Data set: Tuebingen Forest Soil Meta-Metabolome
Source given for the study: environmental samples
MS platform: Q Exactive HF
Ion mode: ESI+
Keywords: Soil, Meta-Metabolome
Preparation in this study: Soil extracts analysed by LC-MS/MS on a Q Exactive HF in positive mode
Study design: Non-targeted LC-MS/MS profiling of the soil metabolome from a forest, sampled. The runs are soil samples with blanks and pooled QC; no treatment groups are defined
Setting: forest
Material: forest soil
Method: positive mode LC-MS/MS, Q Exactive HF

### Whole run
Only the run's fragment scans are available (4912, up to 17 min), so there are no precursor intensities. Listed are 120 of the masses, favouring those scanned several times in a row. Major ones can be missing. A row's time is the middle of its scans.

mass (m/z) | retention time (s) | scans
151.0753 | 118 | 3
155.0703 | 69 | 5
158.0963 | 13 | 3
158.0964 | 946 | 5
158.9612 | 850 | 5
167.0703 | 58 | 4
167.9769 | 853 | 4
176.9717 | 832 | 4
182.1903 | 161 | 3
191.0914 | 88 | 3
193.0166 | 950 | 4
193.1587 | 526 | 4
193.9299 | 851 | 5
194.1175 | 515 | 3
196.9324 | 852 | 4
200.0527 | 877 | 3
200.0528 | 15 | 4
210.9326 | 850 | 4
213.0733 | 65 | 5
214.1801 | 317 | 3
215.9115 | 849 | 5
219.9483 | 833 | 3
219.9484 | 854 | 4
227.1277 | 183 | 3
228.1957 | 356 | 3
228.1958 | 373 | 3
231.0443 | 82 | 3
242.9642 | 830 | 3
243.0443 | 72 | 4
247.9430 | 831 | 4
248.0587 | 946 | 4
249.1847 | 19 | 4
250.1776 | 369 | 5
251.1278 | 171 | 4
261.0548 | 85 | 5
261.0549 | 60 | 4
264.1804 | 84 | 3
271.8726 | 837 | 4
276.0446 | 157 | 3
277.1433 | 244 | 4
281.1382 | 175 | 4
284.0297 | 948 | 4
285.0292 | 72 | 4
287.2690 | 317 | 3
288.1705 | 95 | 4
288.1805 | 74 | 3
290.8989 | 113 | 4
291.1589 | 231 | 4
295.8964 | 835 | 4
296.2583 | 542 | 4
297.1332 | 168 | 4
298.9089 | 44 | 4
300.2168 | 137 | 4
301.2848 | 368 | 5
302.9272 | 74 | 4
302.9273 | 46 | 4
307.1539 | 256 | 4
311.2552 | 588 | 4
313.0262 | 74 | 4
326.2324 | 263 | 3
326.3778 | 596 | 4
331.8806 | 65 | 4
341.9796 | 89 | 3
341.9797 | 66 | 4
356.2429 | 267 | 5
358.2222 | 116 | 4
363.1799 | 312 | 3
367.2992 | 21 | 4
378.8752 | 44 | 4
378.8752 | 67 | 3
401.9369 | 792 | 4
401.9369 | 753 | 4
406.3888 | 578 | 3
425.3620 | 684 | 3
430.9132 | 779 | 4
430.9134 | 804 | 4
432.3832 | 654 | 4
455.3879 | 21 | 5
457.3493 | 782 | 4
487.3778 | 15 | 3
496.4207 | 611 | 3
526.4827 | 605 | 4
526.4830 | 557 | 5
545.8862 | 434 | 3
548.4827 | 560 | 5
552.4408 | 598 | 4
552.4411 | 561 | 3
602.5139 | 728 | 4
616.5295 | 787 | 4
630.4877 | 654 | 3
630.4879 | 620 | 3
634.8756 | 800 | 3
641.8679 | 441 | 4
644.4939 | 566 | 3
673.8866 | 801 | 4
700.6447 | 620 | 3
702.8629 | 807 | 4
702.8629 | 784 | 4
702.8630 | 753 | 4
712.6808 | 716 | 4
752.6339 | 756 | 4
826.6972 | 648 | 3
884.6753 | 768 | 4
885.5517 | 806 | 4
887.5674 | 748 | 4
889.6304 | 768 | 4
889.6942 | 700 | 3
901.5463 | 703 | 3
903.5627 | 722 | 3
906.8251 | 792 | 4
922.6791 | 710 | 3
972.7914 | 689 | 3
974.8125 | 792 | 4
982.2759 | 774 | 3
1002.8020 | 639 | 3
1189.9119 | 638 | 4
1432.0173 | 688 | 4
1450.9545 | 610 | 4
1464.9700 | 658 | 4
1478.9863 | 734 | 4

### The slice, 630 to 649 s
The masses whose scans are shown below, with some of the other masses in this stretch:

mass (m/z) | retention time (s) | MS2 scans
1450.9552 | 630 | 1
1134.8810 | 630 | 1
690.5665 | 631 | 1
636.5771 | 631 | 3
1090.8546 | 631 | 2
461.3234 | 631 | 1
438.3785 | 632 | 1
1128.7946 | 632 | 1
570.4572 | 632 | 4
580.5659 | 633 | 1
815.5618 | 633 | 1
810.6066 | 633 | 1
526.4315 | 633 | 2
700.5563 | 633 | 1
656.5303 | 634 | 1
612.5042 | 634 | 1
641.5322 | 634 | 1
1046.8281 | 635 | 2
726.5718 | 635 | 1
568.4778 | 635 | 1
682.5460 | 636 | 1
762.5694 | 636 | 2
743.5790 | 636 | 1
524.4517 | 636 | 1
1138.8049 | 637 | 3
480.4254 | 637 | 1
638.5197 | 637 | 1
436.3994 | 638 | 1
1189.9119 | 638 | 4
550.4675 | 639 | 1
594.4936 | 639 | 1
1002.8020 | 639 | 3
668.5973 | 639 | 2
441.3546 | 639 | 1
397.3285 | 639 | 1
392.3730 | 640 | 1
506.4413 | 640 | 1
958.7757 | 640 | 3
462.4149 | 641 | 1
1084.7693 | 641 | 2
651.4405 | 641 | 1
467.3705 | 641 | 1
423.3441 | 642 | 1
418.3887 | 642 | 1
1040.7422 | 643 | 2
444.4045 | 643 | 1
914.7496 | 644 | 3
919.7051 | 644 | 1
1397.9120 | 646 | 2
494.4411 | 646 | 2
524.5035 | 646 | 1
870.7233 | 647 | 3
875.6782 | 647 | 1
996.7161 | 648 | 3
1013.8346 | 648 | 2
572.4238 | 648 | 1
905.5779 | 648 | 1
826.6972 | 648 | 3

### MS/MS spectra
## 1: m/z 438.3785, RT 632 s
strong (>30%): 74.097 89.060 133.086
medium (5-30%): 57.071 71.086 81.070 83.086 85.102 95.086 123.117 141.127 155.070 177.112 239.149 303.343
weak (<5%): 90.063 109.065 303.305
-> Composition C23H52NO6+; not identified further. Likely class: Organooxygen compounds.

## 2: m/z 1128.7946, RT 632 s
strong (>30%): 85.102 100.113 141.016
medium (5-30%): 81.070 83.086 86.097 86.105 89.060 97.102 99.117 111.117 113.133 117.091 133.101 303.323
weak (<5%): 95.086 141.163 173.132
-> Small ions: 117.091 C6H13O2+, 100.113 C6H14N+, 97.102 C7H13+, 86.097 C5H12N+, 85.102 C6H13+. Formula: undetermined. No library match.

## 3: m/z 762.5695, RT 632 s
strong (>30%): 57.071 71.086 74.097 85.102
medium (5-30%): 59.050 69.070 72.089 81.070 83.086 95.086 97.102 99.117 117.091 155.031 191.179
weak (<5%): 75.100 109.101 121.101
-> Small ions: 97.102 C7H13+, 85.102 C6H13+, 74.097 C4H12N+, 71.086 C5H11+, 69.070 C5H9+. Formula: undetermined. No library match.

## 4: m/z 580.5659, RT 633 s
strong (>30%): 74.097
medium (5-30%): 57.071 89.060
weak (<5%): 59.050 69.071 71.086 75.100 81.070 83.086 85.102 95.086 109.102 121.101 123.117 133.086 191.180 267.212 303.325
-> Ion formula probably C37H74NO3+.

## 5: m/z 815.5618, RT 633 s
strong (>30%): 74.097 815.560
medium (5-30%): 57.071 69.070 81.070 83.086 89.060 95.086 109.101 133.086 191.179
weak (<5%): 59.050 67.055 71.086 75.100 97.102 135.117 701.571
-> Small ions: 109.101 C8H13+, 95.086 C7H11+, 89.060 C4H9O2+, 74.097 C4H12N+, 69.070 C5H9+. Formula: undetermined. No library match.

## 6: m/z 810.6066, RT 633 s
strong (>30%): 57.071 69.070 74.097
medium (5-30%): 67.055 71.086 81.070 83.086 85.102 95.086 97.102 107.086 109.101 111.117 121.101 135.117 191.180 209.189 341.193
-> Small ions: 95.086 C7H11+, 83.086 C6H11+, 81.070 C6H9+, 74.097 C4H12N+, 69.070 C5H9+. Formula: undetermined. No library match.

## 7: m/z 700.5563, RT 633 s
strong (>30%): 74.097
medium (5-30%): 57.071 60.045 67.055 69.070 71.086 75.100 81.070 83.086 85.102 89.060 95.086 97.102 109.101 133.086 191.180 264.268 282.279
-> Composition C36H78NO11+; not identified further. Likely class: Organooxygen compounds. This scan alone may not settle the call.

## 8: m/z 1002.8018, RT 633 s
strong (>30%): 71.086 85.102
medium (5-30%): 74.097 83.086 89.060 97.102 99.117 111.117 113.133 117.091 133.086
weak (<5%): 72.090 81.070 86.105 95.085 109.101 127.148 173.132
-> Small ions: 117.091 C6H13O2+, 89.060 C4H9O2+, 85.102 C6H13+, 74.097 C4H12N+, 71.086 C5H11+. Formula: undetermined. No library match.

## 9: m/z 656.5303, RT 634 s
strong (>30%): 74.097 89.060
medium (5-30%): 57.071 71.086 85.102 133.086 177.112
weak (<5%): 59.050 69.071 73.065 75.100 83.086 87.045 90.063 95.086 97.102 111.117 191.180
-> Composition C34H74NO10+; not identified further. Likely class: Organooxygen compounds.

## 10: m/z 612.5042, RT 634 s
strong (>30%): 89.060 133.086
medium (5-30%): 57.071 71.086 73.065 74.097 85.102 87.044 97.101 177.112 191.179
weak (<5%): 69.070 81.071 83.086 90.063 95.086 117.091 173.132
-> Composition C32H70NO9+; not identified further. Likely class: Organooxygen compounds.

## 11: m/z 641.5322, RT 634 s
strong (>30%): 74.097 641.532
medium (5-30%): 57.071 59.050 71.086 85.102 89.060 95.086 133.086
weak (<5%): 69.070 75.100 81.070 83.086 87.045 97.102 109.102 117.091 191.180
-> Ion formula probably C36H74NaO7+. Another ion of the same compound would help confirm this.

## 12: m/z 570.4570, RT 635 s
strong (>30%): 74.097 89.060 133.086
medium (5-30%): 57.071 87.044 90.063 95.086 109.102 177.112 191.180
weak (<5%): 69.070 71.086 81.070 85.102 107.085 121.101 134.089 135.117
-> Ion formula probably C29H64NO9+. Likely class: Organooxygen compounds.

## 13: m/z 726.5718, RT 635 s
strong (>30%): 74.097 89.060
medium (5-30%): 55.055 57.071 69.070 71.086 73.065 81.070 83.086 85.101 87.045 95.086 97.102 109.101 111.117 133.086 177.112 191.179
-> Ion formula probably C38H80NO11+.

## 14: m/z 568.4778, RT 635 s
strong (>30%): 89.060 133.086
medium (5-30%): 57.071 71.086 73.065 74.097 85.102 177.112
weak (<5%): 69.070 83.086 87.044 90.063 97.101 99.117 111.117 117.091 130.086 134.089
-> [M+NH4]+ of C30H62O8; a weak lead is CCCCCCCCCCCCCCCCOCCOCCOCCOCCOCCOCCOCCO or something close to it. Likely class: Organooxygen compounds.

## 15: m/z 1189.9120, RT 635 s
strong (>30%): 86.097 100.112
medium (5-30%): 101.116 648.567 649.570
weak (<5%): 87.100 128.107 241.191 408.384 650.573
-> Small ions: 100.112 C6H14N+, 86.097 C5H12N+. Formula: undetermined. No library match.

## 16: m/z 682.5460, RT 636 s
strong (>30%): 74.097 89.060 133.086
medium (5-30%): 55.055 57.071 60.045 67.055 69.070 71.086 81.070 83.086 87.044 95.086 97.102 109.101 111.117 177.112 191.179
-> Composition C36H76NO10+; not identified further. Another ion of the same compound would help confirm this.

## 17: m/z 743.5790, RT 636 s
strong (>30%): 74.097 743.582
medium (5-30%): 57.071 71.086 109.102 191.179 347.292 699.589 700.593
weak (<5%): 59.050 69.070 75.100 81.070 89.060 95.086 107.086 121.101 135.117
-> Small ions: 109.102 C8H13+, 74.097 C4H12N+, 71.086 C5H11+. Formula: undetermined. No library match.

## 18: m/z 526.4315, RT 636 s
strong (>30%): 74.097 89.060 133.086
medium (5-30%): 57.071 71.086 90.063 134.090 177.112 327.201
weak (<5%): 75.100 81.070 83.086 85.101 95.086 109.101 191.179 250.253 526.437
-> Ion formula probably C27H60NO8+. Likely class: Organooxygen compounds.

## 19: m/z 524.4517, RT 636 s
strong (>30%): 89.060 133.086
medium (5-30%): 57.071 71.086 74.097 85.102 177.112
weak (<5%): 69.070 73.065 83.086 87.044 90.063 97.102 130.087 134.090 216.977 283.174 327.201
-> Composition C28H62NO7+; not identified further. Likely class: Organooxygen compounds.

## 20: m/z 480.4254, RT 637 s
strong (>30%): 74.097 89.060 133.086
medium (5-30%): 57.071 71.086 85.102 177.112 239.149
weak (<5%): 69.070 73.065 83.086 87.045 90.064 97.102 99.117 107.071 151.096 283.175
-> Composition C26H58NO6+; not identified further. Likely class: Organooxygen compounds.

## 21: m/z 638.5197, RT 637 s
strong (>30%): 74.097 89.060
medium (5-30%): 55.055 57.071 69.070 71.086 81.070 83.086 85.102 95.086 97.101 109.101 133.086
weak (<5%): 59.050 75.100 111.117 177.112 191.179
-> Composition C34H72NO9+; not identified further. Likely class: Organooxygen compounds.

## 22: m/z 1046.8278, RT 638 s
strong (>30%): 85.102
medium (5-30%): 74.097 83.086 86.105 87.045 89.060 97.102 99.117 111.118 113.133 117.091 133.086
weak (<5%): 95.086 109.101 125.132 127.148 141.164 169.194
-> Small ions: 117.091 C6H13O2+, 97.102 C7H13+, 89.060 C4H9O2+, 85.102 C6H13+, 74.097 C4H12N+. Formula: undetermined. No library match.

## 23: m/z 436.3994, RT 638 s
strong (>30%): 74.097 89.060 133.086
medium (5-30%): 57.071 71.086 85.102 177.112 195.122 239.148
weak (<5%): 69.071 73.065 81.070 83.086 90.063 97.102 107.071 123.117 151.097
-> Composition C24H54NO5+; not identified further. Likely class: Organooxygen compounds.

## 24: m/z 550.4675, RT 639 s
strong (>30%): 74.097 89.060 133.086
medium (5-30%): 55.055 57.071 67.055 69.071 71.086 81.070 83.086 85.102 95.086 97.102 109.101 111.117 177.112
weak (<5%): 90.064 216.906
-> Composition C30H64NO7+; not identified further. Likely class: Organooxygen compounds.

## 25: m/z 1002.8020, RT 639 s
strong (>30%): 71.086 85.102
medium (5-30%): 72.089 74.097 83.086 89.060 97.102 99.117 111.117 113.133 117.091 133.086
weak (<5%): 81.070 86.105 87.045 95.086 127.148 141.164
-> Small ions: 117.091 C6H13O2+, 89.060 C4H9O2+, 85.102 C6H13+, 74.097 C4H12N+, 71.086 C5H11+. Formula: undetermined. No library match.

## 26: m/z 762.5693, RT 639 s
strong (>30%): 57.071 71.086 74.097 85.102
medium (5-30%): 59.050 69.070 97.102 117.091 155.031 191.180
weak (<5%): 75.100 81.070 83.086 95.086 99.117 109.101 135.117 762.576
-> Small ions: 117.091 C6H13O2+, 85.102 C6H13+, 74.097 C4H12N+, 71.086 C5H11+, 69.070 C5H9+. Formula: undetermined. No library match.

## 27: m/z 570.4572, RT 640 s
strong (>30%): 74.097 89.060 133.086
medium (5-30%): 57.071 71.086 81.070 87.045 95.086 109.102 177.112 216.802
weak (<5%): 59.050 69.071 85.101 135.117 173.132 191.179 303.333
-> Ion formula probably C29H64NO9+. Likely class: Organooxygen compounds. This scan alone may not settle the call.

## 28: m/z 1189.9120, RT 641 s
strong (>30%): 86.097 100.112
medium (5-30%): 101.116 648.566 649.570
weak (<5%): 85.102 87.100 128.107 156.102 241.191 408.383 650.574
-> Small ions: 100.112 C6H14N+, 86.097 C5H12N+. Formula: undetermined. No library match.

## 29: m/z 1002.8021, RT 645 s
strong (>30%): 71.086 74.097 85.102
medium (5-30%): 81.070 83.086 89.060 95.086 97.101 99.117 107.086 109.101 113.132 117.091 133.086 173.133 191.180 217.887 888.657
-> Small ions: 117.091 C6H13O2+, 89.060 C4H9O2+, 85.102 C6H13+, 74.097 C4H12N+, 71.086 C5H11+. Formula: undetermined. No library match.

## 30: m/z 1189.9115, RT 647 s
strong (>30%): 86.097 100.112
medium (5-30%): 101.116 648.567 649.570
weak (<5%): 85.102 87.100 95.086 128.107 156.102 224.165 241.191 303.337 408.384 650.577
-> Small ions: 100.112 C6H14N+, 86.097 C5H12N+. Formula: undetermined. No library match.

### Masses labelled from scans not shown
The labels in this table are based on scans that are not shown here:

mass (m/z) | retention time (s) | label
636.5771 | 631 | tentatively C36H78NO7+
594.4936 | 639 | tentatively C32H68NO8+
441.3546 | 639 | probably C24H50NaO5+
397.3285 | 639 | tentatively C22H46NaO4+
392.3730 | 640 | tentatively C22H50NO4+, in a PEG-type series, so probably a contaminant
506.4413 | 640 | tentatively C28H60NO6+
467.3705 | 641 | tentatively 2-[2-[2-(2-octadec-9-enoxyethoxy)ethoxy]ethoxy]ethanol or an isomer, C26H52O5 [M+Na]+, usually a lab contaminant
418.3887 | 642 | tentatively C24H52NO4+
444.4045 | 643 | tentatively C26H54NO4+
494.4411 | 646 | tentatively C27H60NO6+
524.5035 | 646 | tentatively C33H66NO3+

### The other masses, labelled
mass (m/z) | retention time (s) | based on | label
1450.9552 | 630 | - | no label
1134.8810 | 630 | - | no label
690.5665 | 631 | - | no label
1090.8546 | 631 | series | probably an ethoxylated polymer, one of a series with steps of C2H4O
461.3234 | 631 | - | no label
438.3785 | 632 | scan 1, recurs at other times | C23H52NO6+ (perhaps background, or a peak's tail)
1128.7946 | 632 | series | probably an ethoxylated polymer, one of a series with steps of C2H4O
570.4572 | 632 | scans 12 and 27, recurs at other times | tentatively C29H64NO9+ (perhaps background, or a peak's tail)
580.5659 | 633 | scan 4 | tentatively C37H74NO3+
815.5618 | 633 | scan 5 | no label
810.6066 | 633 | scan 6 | no label
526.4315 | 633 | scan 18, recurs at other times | tentatively C27H60NO8+ (perhaps background, or a peak's tail)
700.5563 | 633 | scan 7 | probably C36H78NO11+, in a PEG-type series, so probably a contaminant
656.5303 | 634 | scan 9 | C34H74NO10+, in a PEG-type series, so probably a contaminant
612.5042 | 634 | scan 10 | C32H70NO9+, in a PEG-type series, so probably a contaminant
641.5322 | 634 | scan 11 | tentatively C36H74NaO7+
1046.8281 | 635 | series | probably an ethoxylated polymer, one of a series with steps of C2H4O
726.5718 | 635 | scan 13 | tentatively C38H80NO11+
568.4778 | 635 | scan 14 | tentatively CCCCCCCCCCCCCCCCOCCOCCOCCOCCOCCOCCOCCO or an isomer, C30H62O8 [M+NH4]+, usually a lab contaminant
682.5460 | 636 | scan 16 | probably C36H76NO10+
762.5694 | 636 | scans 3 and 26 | no label
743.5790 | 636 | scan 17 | no label
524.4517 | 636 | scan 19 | C28H62NO7+, in a PEG-type series, so probably a contaminant
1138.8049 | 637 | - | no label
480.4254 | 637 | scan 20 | C26H58NO6+, in a PEG-type series, so probably a contaminant
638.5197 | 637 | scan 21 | C34H72NO9+
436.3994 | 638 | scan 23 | C24H54NO5+, in a PEG-type series, so probably a contaminant
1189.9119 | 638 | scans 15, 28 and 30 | no label
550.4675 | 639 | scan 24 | C30H64NO7+
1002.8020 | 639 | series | probably an ethoxylated polymer, one of a series with steps of C2H4O
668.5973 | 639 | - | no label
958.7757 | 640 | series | probably an ethoxylated polymer, one of a series with steps of C2H4O
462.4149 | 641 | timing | probably [M+NH4]+ of the molecule that gives 467.3705 (C26H52O5), usually a lab contaminant
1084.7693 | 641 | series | probably an ethoxylated polymer, one of a series with steps of C2H4O
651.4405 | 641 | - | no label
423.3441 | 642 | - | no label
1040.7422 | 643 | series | probably an ethoxylated polymer, one of a series with steps of C2H4O
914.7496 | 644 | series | probably an ethoxylated polymer, one of a series with steps of C2H4O
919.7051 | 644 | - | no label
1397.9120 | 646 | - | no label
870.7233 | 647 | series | probably an ethoxylated polymer, one of a series with steps of C2H4O
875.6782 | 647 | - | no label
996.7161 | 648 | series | probably an ethoxylated polymer, one of a series with steps of C2H4O
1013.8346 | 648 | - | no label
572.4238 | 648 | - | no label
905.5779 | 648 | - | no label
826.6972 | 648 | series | probably an ethoxylated polymer, one of a series with steps of C2H4O

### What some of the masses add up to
- At 641 s, 2 masses probably come from one molecule, tentatively 2-[2-[2-(2-octadec-9-enoxyethoxy)ethoxy]ethoxy]ethanol or an isomer (C26H52O5), usually a lab contaminant: 467.3705 [M+Na]+ and 462.4149 [M+NH4]+.